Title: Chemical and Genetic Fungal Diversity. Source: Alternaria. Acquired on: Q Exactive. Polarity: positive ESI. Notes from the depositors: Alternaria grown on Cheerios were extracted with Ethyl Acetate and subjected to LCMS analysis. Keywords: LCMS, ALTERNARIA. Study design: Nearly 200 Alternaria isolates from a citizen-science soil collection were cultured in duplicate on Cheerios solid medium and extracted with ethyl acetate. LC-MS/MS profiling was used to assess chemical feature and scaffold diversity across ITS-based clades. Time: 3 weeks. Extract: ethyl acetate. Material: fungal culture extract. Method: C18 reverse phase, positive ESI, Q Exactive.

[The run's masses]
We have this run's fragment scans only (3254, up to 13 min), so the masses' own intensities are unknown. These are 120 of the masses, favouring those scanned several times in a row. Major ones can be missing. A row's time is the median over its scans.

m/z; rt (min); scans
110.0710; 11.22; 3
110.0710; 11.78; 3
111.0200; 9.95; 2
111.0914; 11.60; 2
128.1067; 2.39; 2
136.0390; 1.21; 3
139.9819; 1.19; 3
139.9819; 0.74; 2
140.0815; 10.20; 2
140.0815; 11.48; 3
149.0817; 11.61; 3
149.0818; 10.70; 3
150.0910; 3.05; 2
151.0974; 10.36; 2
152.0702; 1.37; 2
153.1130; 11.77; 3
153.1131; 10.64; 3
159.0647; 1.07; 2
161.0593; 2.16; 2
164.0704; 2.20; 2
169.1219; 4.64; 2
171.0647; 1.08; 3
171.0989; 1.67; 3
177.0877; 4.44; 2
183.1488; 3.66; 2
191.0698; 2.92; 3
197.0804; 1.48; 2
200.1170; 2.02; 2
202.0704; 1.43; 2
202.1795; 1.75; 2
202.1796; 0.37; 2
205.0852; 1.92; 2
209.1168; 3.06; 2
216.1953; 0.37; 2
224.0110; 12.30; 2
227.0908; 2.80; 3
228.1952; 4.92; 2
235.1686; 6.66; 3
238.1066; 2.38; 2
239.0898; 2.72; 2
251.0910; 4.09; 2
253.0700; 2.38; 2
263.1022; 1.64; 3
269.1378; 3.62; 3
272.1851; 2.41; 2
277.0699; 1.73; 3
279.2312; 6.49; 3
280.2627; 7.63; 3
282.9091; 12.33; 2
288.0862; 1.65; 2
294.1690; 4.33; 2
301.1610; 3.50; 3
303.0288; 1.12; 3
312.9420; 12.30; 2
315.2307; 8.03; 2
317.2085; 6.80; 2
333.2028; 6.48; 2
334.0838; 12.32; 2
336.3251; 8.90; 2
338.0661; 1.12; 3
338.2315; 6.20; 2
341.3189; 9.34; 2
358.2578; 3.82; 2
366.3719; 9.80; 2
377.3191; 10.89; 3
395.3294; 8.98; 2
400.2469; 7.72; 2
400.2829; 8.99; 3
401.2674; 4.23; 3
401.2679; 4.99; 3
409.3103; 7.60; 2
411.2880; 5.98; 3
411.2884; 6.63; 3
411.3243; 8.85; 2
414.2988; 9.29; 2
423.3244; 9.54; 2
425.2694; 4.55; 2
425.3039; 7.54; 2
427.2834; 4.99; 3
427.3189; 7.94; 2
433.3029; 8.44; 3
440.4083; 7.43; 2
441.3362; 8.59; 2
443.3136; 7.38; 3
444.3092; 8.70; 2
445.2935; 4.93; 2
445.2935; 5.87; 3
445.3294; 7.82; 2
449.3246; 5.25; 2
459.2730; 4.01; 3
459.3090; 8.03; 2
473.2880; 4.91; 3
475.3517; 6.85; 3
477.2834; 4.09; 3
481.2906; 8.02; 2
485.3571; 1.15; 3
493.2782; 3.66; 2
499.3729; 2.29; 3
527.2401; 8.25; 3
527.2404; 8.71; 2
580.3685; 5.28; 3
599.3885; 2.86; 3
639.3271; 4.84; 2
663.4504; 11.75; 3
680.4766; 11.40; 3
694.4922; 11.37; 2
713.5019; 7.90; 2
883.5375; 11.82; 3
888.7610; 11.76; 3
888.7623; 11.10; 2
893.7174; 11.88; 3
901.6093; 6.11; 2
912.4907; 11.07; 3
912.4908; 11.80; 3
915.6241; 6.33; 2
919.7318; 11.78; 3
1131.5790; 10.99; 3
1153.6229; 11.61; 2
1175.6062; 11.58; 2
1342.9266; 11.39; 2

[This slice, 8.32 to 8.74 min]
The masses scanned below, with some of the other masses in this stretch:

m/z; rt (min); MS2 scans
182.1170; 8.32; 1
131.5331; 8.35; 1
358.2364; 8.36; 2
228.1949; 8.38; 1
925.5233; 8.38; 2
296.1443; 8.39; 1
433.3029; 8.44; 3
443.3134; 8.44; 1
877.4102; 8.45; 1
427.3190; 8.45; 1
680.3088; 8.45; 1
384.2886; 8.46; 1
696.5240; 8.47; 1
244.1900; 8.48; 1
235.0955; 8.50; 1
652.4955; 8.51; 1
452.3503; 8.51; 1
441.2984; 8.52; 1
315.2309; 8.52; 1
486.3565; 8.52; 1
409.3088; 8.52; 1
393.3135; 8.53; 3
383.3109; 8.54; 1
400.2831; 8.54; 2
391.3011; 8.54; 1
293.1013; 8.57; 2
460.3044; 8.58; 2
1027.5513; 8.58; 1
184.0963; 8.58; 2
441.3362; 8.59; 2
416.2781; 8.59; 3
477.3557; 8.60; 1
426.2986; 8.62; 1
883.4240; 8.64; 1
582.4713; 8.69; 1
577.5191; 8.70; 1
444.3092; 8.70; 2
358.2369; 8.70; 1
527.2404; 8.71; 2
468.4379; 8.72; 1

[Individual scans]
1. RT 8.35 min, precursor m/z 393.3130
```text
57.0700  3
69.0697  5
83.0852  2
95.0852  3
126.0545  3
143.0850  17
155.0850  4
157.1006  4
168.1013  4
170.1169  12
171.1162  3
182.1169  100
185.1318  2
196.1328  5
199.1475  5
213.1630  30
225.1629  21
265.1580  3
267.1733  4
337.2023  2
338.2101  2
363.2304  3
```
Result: Small ions: 170.1169 C9H16NO2+, 143.0850 C11H11+.

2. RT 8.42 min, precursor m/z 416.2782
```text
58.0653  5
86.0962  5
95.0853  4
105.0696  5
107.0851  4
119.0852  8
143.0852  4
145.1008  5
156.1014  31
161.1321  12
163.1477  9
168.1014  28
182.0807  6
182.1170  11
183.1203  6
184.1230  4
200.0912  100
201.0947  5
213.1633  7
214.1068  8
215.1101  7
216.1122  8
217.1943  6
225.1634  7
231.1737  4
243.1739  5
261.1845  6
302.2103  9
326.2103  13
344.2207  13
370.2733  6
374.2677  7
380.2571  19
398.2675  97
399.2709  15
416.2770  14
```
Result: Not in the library, but it fragments like a known compound (CCC(C)c1c(O)c(C(=O)C2C3C(C)CC(C)CC3C=CC2C2(C)OC2C)c(O)n1C) offset by -14.0157 = -CH2. (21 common, 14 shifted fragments) That gives C25H37NO4 ([M+H]+). Reads as one CH2 fewer (demethylated form or lower homolog). The formula is firmer than the structure.
Annotated peaks:
m/z 416.2770 precursor
m/z 398.2675 C25H36NO3+ (H2O lost)
m/z 380.2571 C25H34NO2+ (2 H2O lost)
m/z 374.2677 C23H36NO3+ (C2H2O lost)
m/z 370.2733 C24H36NO2+ (CH2O2 lost)
m/z 344.2207 C21H30NO3+ (C4H8O lost)
m/z 326.2103 C21H28NO2+ (C4H10O2 lost)
m/z 302.2103 C19H28NO2+
m/z 261.1845 C17H25O2+
m/z 243.1739 C17H23O+
m/z 231.1737 C16H23O+
m/z 225.1634 C17H21+
m/z 217.1943 C16H25+
m/z 214.1068 C10H16NO4+
m/z 213.1633 C16H21+
m/z 200.0912 C9H14NO4+
m/z 182.1170 C10H16NO2+
m/z 182.0807 C9H12NO3+
m/z 168.1014 C9H14NO2+
m/z 163.1477 C12H19+
m/z 161.1321 C12H17+
m/z 156.1014 C8H14NO2+
m/z 145.1008 C11H13+
m/z 143.0852 C11H11+
m/z 119.0852 C9H11+
m/z 107.0851 C8H11+
m/z 105.0696 C8H9+
m/z 95.0853 C7H11+
m/z 86.0962 C5H12N+

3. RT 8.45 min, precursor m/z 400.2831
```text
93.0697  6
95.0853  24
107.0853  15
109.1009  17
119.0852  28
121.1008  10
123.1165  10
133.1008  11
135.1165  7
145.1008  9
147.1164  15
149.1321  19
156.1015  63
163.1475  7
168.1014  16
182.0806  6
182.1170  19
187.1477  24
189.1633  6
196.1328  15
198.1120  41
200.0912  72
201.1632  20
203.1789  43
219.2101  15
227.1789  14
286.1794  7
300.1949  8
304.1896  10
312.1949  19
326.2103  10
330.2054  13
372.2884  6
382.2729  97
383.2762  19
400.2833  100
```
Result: C25H38NO3+; most likely C25H37NO3 as [M+H]+. No structure assigned. (p = 0.92).
Structure candidates for C25H37NO3 [M+H]+, most likely first:
0.42 CC=C(C)C1C(C)=CC2CCCC(C)C2C1C(=O)C1=C(O)C(C(C)C)N(C)C1=O
0.04 CC=C(C)C1C(C)=CC2CCCC(C)C2C1C(O)=C1C(=O)NC(C(C)CC)C1=O (in silico)
0.54 something else
Annotated peaks:
m/z 400.2833 precursor
m/z 382.2729 C25H36NO2+ (H2O lost)
m/z 372.2884 C24H38NO2+ (CO lost)
m/z 330.2054 C20H28NO3+ (C5H10 lost)
m/z 326.2103 C21H28NO2+ (C4H10O lost)
m/z 312.1949 C20H26NO2+ (C5H12O lost)
m/z 304.1896 C18H26NO3+ (C7H12 lost)
m/z 300.1949 C19H26NO2+
m/z 286.1794 C18H24NO2+
m/z 227.1789 C17H23+
m/z 219.2101 C16H27+
m/z 203.1789 C15H23+
m/z 201.1632 C15H21+
m/z 198.1120 C10H16NO3+
m/z 196.1328 C11H18NO2+
m/z 189.1633 C14H21+
m/z 187.1477 C14H19+
m/z 182.1170 C10H16NO2+
m/z 182.0806 C9H12NO3+
m/z 168.1014 C9H14NO2+
m/z 163.1475 C12H19+
m/z 156.1015 C8H14NO2+
m/z 149.1321 C11H17+
m/z 147.1164 C11H15+
m/z 145.1008 C11H13+
m/z 135.1165 C10H15+
m/z 133.1008 C10H13+
m/z 123.1165 C9H15+
m/z 121.1008 C9H13+
m/z 119.0852 C9H11+
m/z 109.1009 C8H13+
m/z 107.0853 C8H11+
m/z 95.0853 C7H11+
m/z 93.0697 C7H9+

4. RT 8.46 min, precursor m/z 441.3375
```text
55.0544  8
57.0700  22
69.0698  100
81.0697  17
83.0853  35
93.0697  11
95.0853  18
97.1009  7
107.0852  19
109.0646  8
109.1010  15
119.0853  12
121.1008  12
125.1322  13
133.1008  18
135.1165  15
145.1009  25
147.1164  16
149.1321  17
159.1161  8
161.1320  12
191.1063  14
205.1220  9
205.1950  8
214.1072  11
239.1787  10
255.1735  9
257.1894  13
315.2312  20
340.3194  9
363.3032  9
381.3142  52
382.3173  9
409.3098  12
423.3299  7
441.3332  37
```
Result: Composition C29H45O3+; not identified further. (p = 0.99). Likely class: Steroids and steroid derivatives.
Annotated peaks:
m/z 441.3332 precursor
m/z 409.3098 C28H41O2+ (CH4O lost)
m/z 381.3142 C27H41O+ (C2H4O2 lost)
m/z 363.3032 C27H39+ (C2H6O3 lost)
m/z 315.2312 C21H31O2+
m/z 257.1894 C18H25O+
m/z 255.1735 C18H23O+
m/z 239.1787 C18H23+
m/z 205.1950 C15H25+
m/z 205.1220 C13H17O2+
m/z 191.1063 C12H15O2+
m/z 161.1320 C12H17+
m/z 159.1161 C12H15+
m/z 149.1321 C11H17+
m/z 147.1164 C11H15+
m/z 145.1009 C11H13+
m/z 135.1165 C10H15+
m/z 133.1008 C10H13+
m/z 125.1322 C9H17+
m/z 121.1008 C9H13+
m/z 119.0853 C9H11+
m/z 109.1010 C8H13+
m/z 109.0646 C7H9O+
m/z 107.0852 C8H11+
m/z 97.1009 C7H13+
m/z 95.0853 C7H11+
m/z 93.0697 C7H9+
m/z 83.0853 C6H11+
m/z 81.0697 C6H9+
m/z 69.0698 C5H9+
m/z 57.0700 C4H9+
m/z 55.0544 C4H7+

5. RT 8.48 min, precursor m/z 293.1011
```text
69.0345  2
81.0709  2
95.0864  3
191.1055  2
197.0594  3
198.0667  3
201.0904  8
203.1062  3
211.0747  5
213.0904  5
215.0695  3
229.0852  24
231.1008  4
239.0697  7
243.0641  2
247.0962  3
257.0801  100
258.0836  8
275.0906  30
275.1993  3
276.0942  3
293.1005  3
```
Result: Putatively Altenuene (C15H16O6, [M+H]+): C1C(O)C(O)C=C2c3cc(OC)cc(O)c3C(=O)OC12C. Class: Organoheterocyclic compounds / Benzopyrans.
Annotated peaks:
m/z 293.1005 precursor
m/z 275.0906 C15H15O5+ (H2O lost)
m/z 257.0801 C15H13O4+ (2 H2O lost)
m/z 239.0697 C15H11O3+ (3 H2O lost)
m/z 231.1008 C14H15O3+ (CH2O3 lost)
m/z 229.0852 C14H13O3+ (CH2O2 + H2O lost)
m/z 215.0695 C13H11O3+ (C2H6O3 lost)
m/z 213.0904 C14H13O2+ (CH4O4 lost)
m/z 211.0747 C14H11O2+
m/z 203.1062 C13H15O2+ (C2H2O4 lost)
m/z 201.0904 C13H13O2+ (C2H4O4 lost)
m/z 197.0594 C13H9O2+
m/z 191.1055 C12H15O2+

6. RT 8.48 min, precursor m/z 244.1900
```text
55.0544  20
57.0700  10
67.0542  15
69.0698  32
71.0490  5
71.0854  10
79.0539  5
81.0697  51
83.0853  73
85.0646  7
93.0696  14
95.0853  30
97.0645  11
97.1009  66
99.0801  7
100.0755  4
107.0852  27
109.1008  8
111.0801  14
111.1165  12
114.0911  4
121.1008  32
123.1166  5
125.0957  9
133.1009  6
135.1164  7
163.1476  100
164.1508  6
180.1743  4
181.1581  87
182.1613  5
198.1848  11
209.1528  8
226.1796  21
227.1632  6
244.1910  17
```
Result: Level 3: related to the [M+H]+ ion of Brassylic acid, O=C(O)CCCCCCCCCCCC(=O)O, with +HN -O (-0.9840 Da). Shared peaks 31, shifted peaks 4. Ion C13H26NO3+, neutral C13H25NO3. Probably O replaced by NH (such as acid to amide); the site is not known. The link is tentative.
Annotated peaks:
m/z 244.1910 precursor
m/z 227.1632 C13H23O3+ (NH3 lost)
m/z 226.1796 C13H24NO2+ (H2O lost)
m/z 209.1528 C13H21O2+ (H2O + NH3 lost)
m/z 198.1848 C12H24NO+ (CH2O2 lost)
m/z 181.1581 C12H21O+ (CH5NO2 lost)
m/z 180.1743 C12H22N+ (CH2O2 + H2O lost)
m/z 163.1476 C12H19+
m/z 135.1164 C10H15+
m/z 125.0957 C8H13O+
m/z 123.1166 C9H15+
m/z 121.1008 C9H13+
m/z 114.0911 C6H12NO+
m/z 111.0801 C7H11O+
m/z 109.1008 C8H13+
m/z 107.0852 C8H11+
m/z 100.0755 C5H10NO+
m/z 97.1009 C7H13+
m/z 97.0645 C6H9O+
m/z 95.0853 C7H11+
m/z 93.0696 C7H9+
m/z 85.0646 C5H9O+
m/z 83.0853 C6H11+
m/z 81.0697 C6H9+
m/z 79.0539 C6H7+
m/z 71.0854 C5H11+
m/z 71.0490 C4H7O+
m/z 69.0698 C5H9+
m/z 67.0542 C5H7+
m/z 57.0700 C4H9+
m/z 55.0544 C4H7+

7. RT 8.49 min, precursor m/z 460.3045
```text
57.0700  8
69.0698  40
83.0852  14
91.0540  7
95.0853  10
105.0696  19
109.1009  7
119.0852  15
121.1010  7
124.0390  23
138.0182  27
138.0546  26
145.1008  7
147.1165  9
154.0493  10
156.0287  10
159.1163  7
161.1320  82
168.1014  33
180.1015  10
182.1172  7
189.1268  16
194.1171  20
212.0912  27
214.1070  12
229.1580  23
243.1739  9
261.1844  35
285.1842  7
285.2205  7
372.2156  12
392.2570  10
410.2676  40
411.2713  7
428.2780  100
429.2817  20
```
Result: C27H42NO5+; most likely C27H41NO5 as [M+H]+. No structure assigned. (p = 0.95).
Annotated peaks:
m/z 428.2780 C26H38NO4+ (CH4O lost)
m/z 410.2676 C26H36NO3+
m/z 392.2570 C26H34NO2+
m/z 372.2156 C22H30NO4+ (C5H12O lost)
m/z 285.2205 C20H29O+
m/z 285.1842 C19H25O2+
m/z 261.1844 C17H25O2+
m/z 243.1739 C17H23O+
m/z 229.1580 C16H21O+
m/z 214.1070 C10H16NO4+
m/z 212.0912 C10H14NO4+
m/z 194.1171 C11H16NO2+
m/z 189.1268 C13H17O+
m/z 182.1172 C10H16NO2+
m/z 180.1015 C10H14NO2+
m/z 168.1014 C9H14NO2+
m/z 161.1320 C12H17+
m/z 159.1163 C12H15+
m/z 156.0287 C6H6NO4+
m/z 154.0493 C7H8NO3+
m/z 147.1165 C11H15+
m/z 145.1008 C11H13+
m/z 138.0546 C7H8NO2+
m/z 138.0182 C6H4NO3+
m/z 124.0390 C6H6NO2+
m/z 121.1010 C9H13+
m/z 119.0852 C9H11+
m/z 109.1009 C8H13+
m/z 105.0696 C8H9+
m/z 95.0853 C7H11+
m/z 91.0540 C7H7+
m/z 83.0852 C6H11+
m/z 69.0698 C5H9+
m/z 57.0700 C4H9+

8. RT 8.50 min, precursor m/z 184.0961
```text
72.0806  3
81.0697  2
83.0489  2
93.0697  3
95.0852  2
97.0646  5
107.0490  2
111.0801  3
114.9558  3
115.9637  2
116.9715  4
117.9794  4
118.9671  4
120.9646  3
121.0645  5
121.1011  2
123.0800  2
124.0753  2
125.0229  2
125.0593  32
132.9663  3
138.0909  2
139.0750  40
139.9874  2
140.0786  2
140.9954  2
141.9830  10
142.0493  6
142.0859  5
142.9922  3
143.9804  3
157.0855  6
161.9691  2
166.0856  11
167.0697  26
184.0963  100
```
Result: Composition C9H14NO3+; not identified further. (p = 0.99).
Structure candidates for C9H13NO3 [M+H]+, most likely first:
0.10 3-Aipta, CC(=O)C1=C(O)C(C(C)C)NC1=O
0.90 something else
Annotated peaks:
m/z 184.0963 precursor
m/z 167.0697 C9H11O3+ (NH3 lost)
m/z 166.0856 C9H12NO2+ (H2O lost)
m/z 157.0855 C8H13O3+ (HCN lost)
m/z 142.0859 C7H12NO2+ (C2H2O lost)
m/z 142.0493 C6H8NO3+ (C3H6 lost)
m/z 139.0750 C8H11O2+ (CH3NO lost)
m/z 138.0909 C8H12NO+ (CH2O2 lost)
m/z 125.0593 C7H9O2+ (C2H5NO lost)
m/z 125.0229 C6H5O3+ (C3H9N lost)
m/z 124.0753 C7H10NO+ (C2H4O2 lost)
m/z 123.0800 C8H11O+ (CH3NO2 lost)
m/z 121.0645 C8H9O+ (CH5NO2 lost)
m/z 111.0801 C7H11O+ (C2H3NO2 lost)
m/z 97.0646 C6H9O+ (C3H5NO2 lost)
m/z 95.0852 C7H11+ (C2H3NO3 lost)
m/z 93.0697 C7H9+ (C2H5NO3 lost)
m/z 83.0489 C5H7O+
m/z 81.0697 C6H9+
m/z 72.0806 C4H10N+

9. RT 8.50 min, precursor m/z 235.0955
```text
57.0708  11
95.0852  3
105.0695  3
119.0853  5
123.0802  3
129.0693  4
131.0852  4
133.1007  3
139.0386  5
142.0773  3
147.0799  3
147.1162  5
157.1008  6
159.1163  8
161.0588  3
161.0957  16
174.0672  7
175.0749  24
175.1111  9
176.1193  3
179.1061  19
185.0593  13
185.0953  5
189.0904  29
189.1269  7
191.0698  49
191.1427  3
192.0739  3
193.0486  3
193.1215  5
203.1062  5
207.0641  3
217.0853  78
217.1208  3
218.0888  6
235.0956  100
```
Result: C13H15O4+; most likely C13H14O4 as [M+H]+. No structure assigned. (p = 0.83).
Annotated peaks:
m/z 235.0956 precursor
m/z 217.0853 C13H13O3+ (H2O lost)
m/z 193.0486 C10H9O4+ (C3H6 lost)
m/z 191.0698 C11H11O3+ (C2H4O lost)
m/z 189.0904 C12H13O2+ (CH2O2 lost)
m/z 185.0593 C12H9O2+
m/z 179.1061 C11H15O2+ (C2O2 lost)
m/z 175.0749 C11H11O2+ (C2H4O2 lost)
m/z 161.0957 C11H13O+ (C2H2O3 lost)
m/z 157.1008 C12H13+ (CH2O4 lost)
m/z 147.1162 C11H15+ (C2O4 lost)
m/z 147.0799 C10H11O+ (C3H4O3 lost)
m/z 139.0386 C7H7O3+ (C6H8O lost)
m/z 133.1007 C10H13+
m/z 131.0852 C10H11+
m/z 129.0693 C10H9+
m/z 119.0853 C9H11+
m/z 105.0695 C8H9+
m/z 95.0852 C7H11+

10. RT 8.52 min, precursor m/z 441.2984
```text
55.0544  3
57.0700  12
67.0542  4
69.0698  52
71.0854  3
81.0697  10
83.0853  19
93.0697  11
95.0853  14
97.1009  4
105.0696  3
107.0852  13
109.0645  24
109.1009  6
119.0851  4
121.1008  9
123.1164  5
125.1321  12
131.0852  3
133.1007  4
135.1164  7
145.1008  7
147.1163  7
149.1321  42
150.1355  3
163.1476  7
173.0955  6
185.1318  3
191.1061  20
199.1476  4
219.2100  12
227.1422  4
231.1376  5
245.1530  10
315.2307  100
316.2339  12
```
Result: Best ion formula, uncertain: C28H41O4+. (p = 0.88).
Annotated peaks:
m/z 315.2307 C21H31O2+
m/z 245.1530 C16H21O2+
m/z 231.1376 C15H19O2+
m/z 227.1422 C16H19O+
m/z 219.2100 C16H27+
m/z 199.1476 C15H19+
m/z 191.1061 C12H15O2+
m/z 173.0955 C12H13O+
m/z 163.1476 C12H19+
m/z 149.1321 C11H17+
m/z 147.1163 C11H15+
m/z 145.1008 C11H13+
m/z 135.1164 C10H15+
m/z 125.1321 C9H17+
m/z 123.1164 C9H15+
m/z 121.1008 C9H13+
m/z 119.0851 C9H11+
m/z 109.1009 C8H13+
m/z 109.0645 C7H9O+
m/z 107.0852 C8H11+
m/z 97.1009 C7H13+
m/z 95.0853 C7H11+
m/z 93.0697 C7H9+
m/z 83.0853 C6H11+
m/z 81.0697 C6H9+
m/z 69.0698 C5H9+
m/z 57.0700 C4H9+

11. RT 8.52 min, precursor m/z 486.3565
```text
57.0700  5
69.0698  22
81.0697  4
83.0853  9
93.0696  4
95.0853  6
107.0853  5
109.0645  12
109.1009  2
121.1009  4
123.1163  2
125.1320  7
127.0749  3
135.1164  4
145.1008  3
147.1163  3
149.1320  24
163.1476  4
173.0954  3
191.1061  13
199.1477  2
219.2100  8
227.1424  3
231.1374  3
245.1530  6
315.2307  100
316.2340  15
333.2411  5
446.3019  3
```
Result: Best ion formula, uncertain: C30H48NO4+. Another ion of the same compound would help confirm this. (p = 0.61).
Annotated peaks:
m/z 333.2411 C21H33O3+
m/z 315.2307 C21H31O2+
m/z 245.1530 C16H21O2+
m/z 219.2100 C16H27+
m/z 191.1061 C12H15O2+
m/z 163.1476 C12H19+
m/z 149.1320 C11H17+
m/z 135.1164 C10H15+
m/z 125.1320 C9H17+
m/z 109.0645 C7H9O+
m/z 107.0853 C8H11+
m/z 95.0853 C7H11+
m/z 93.0696 C7H9+
m/z 83.0853 C6H11+
m/z 69.0698 C5H9+
m/z 57.0700 C4H9+

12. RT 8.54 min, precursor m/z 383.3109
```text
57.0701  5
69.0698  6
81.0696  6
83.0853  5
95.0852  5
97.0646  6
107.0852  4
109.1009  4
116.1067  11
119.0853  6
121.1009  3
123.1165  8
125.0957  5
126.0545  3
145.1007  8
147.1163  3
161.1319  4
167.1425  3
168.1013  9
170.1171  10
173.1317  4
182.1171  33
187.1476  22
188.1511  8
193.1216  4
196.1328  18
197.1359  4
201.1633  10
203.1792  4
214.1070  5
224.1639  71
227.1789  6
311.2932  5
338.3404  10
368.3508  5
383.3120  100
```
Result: Small ions: 173.1317 C13H17+, 170.1171 C9H16NO2+, 161.1319 C12H17+, 145.1007 C11H13+, 125.0957 C8H13O+, 123.1165 C9H15+, 119.0853 C9H11+, 116.1067 C6H14NO+, 109.1009 C8H13+, 107.0852 C8H11+, 97.0646 C6H9O+, 95.0852 C7H11+, 83.0853 C6H11+, 81.0696 C6H9+, 69.0698 C5H9+, 57.0701 C4H9+.

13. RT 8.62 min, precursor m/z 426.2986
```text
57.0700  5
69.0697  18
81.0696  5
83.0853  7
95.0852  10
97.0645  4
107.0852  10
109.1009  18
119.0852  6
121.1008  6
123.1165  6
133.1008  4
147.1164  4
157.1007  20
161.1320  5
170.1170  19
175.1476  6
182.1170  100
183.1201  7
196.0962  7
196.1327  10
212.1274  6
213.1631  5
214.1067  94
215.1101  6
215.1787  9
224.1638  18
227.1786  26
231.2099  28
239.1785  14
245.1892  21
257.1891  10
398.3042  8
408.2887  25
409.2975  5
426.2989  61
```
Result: Composition C27H40NO3+; not identified further. (p = 0.98).
Annotated peaks:
m/z 426.2989 precursor
m/z 408.2887 C27H38NO2+ (H2O lost)
m/z 398.3042 C26H40NO2+ (CO lost)
m/z 257.1891 C18H25O+
m/z 245.1892 C17H25O+
m/z 239.1785 C18H23+
m/z 231.2099 C17H27+
m/z 227.1786 C17H23+
m/z 224.1638 C13H22NO2+
m/z 215.1787 C16H23+
m/z 213.1631 C16H21+
m/z 212.1274 C11H18NO3+
m/z 196.1327 C11H18NO2+
m/z 196.0962 C10H14NO3+
m/z 182.1170 C10H16NO2+
m/z 175.1476 C13H19+
m/z 170.1170 C9H16NO2+
m/z 161.1320 C12H17+
m/z 157.1007 C12H13+
m/z 147.1164 C11H15+
m/z 133.1008 C10H13+
m/z 123.1165 C9H15+
m/z 121.1008 C9H13+
m/z 119.0852 C9H11+
m/z 109.1009 C8H13+
m/z 107.0852 C8H11+
m/z 97.0645 C6H9O+
m/z 95.0852 C7H11+
m/z 83.0853 C6H11+
m/z 81.0696 C6H9+
m/z 69.0697 C5H9+
m/z 57.0700 C4H9+

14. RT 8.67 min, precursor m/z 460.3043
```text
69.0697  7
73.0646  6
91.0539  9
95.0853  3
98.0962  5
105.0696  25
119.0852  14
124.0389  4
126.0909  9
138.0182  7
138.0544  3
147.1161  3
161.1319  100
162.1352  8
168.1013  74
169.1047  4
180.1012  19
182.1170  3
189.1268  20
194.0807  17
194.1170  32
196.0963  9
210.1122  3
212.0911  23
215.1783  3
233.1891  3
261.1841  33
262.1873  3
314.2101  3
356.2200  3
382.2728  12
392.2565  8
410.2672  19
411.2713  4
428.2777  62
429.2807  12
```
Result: Composition C27H42NO5+; not identified further. (p = 0.96).
Annotated peaks:
m/z 428.2777 C26H38NO4+ (CH4O lost)
m/z 410.2672 C26H36NO3+
m/z 392.2565 C26H34NO2+
m/z 382.2728 C25H36NO2+ (C2H6O3 lost)
m/z 261.1841 C17H25O2+
m/z 212.0911 C10H14NO4+
m/z 196.0963 C10H14NO3+
m/z 194.1170 C11H16NO2+
m/z 194.0807 C10H12NO3+
m/z 189.1268 C13H17O+
m/z 180.1012 C10H14NO2+
m/z 168.1013 C9H14NO2+
m/z 161.1319 C12H17+
m/z 138.0182 C6H4NO3+
m/z 126.0909 C7H12NO+
m/z 119.0852 C9H11+
m/z 105.0696 C8H9+
m/z 98.0962 C6H12N+
m/z 91.0539 C7H7+
m/z 73.0646 C4H9O+
m/z 69.0697 C5H9+

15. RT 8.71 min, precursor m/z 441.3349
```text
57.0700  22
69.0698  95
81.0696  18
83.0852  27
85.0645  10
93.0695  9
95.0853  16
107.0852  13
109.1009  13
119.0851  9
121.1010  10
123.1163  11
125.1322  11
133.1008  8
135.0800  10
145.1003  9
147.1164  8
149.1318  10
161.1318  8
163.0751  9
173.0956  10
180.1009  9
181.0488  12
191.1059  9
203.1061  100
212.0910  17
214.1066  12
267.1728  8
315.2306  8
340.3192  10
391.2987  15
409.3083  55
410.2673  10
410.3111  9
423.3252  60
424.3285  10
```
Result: Composition C29H45O3+; not identified further. (p = 0.99).
Annotated peaks:
m/z 423.3252 C29H43O2+ (H2O lost)
m/z 409.3083 C28H41O2+ (CH4O lost)
m/z 391.2987 C28H39O+
m/z 315.2306 C21H31O2+
m/z 267.1728 C19H23O+
m/z 203.1061 C13H15O2+
m/z 191.1059 C12H15O2+
m/z 173.0956 C12H13O+
m/z 163.0751 C10H11O2+
m/z 161.1318 C12H17+
m/z 149.1318 C11H17+
m/z 147.1164 C11H15+
m/z 145.1003 C11H13+
m/z 135.0800 C9H11O+
m/z 133.1008 C10H13+
m/z 125.1322 C9H17+
m/z 123.1163 C9H15+
m/z 121.1010 C9H13+
m/z 119.0851 C9H11+
m/z 109.1009 C8H13+
m/z 107.0852 C8H11+
m/z 95.0853 C7H11+
m/z 93.0695 C7H9+
m/z 85.0645 C5H9O+
m/z 83.0852 C6H11+
m/z 81.0696 C6H9+
m/z 69.0698 C5H9+
m/z 57.0700 C4H9+

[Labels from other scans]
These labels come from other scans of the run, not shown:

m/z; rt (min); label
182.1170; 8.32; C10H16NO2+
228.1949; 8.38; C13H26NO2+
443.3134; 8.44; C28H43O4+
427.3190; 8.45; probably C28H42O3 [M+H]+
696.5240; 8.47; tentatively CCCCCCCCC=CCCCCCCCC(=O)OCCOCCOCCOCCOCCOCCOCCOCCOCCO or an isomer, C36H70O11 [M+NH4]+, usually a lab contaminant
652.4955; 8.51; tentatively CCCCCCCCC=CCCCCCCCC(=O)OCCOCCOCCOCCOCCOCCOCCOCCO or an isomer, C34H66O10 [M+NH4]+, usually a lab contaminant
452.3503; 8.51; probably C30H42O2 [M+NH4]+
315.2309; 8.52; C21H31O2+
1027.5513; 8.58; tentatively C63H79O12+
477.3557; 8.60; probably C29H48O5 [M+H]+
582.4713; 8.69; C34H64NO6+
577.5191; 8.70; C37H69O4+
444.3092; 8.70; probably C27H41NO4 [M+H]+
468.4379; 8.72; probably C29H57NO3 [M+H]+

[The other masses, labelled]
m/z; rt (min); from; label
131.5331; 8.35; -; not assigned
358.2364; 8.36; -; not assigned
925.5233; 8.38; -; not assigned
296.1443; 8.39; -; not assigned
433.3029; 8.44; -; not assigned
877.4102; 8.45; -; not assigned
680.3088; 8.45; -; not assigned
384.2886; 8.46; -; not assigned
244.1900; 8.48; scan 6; probably C13H25NO3 [M+H]+
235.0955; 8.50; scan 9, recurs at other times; probably C13H14O4 [M+H]+ (perhaps background, or a peak's tail)
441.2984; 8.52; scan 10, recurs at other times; tentatively C28H41O4+ (perhaps background, or a peak's tail)
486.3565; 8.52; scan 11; tentatively C30H48NO4+
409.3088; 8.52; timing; probably [M+H-H2O]+ of the molecule that gives 427.3190 (C28H42O3)
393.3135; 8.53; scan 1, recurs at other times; not assigned (perhaps background, or a peak's tail)
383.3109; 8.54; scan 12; not assigned
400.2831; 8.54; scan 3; probably C25H37NO3 [M+H]+
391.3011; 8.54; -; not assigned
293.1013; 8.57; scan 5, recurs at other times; putatively Altenuene, C15H16O6 [M+H]+ (perhaps background, or a peak's tail)
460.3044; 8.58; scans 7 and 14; probably C27H41NO5 [M+H]+
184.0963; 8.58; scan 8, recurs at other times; C9H14NO3+ (perhaps background, or a peak's tail)
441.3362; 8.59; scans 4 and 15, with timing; probably [M+H-2H2O]+ of the molecule that gives 477.3557 (C29H48O5)
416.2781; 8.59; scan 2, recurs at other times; probably C25H37NO4 [M+H]+ (perhaps background, or a peak's tail)
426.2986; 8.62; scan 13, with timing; probably [M+H-H2O]+ of the molecule that gives 444.3092 (C27H41NO4)
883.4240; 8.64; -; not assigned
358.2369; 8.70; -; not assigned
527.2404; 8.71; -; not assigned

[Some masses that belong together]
- At 8.45 min, 2 masses probably come from one molecule, C28H42O3: 427.3190 [M+H]+ and 409.3088 [M+H-H2O]+.
- At 8.60 min, 2 masses probably come from one molecule, C29H48O5: 477.3557 [M+H]+ and 441.3362 [M+H-2H2O]+.
- At 8.70 min, 2 masses probably come from one molecule, C27H41NO4: 444.3092 [M+H]+ and 426.2986 [M+H-H2O]+.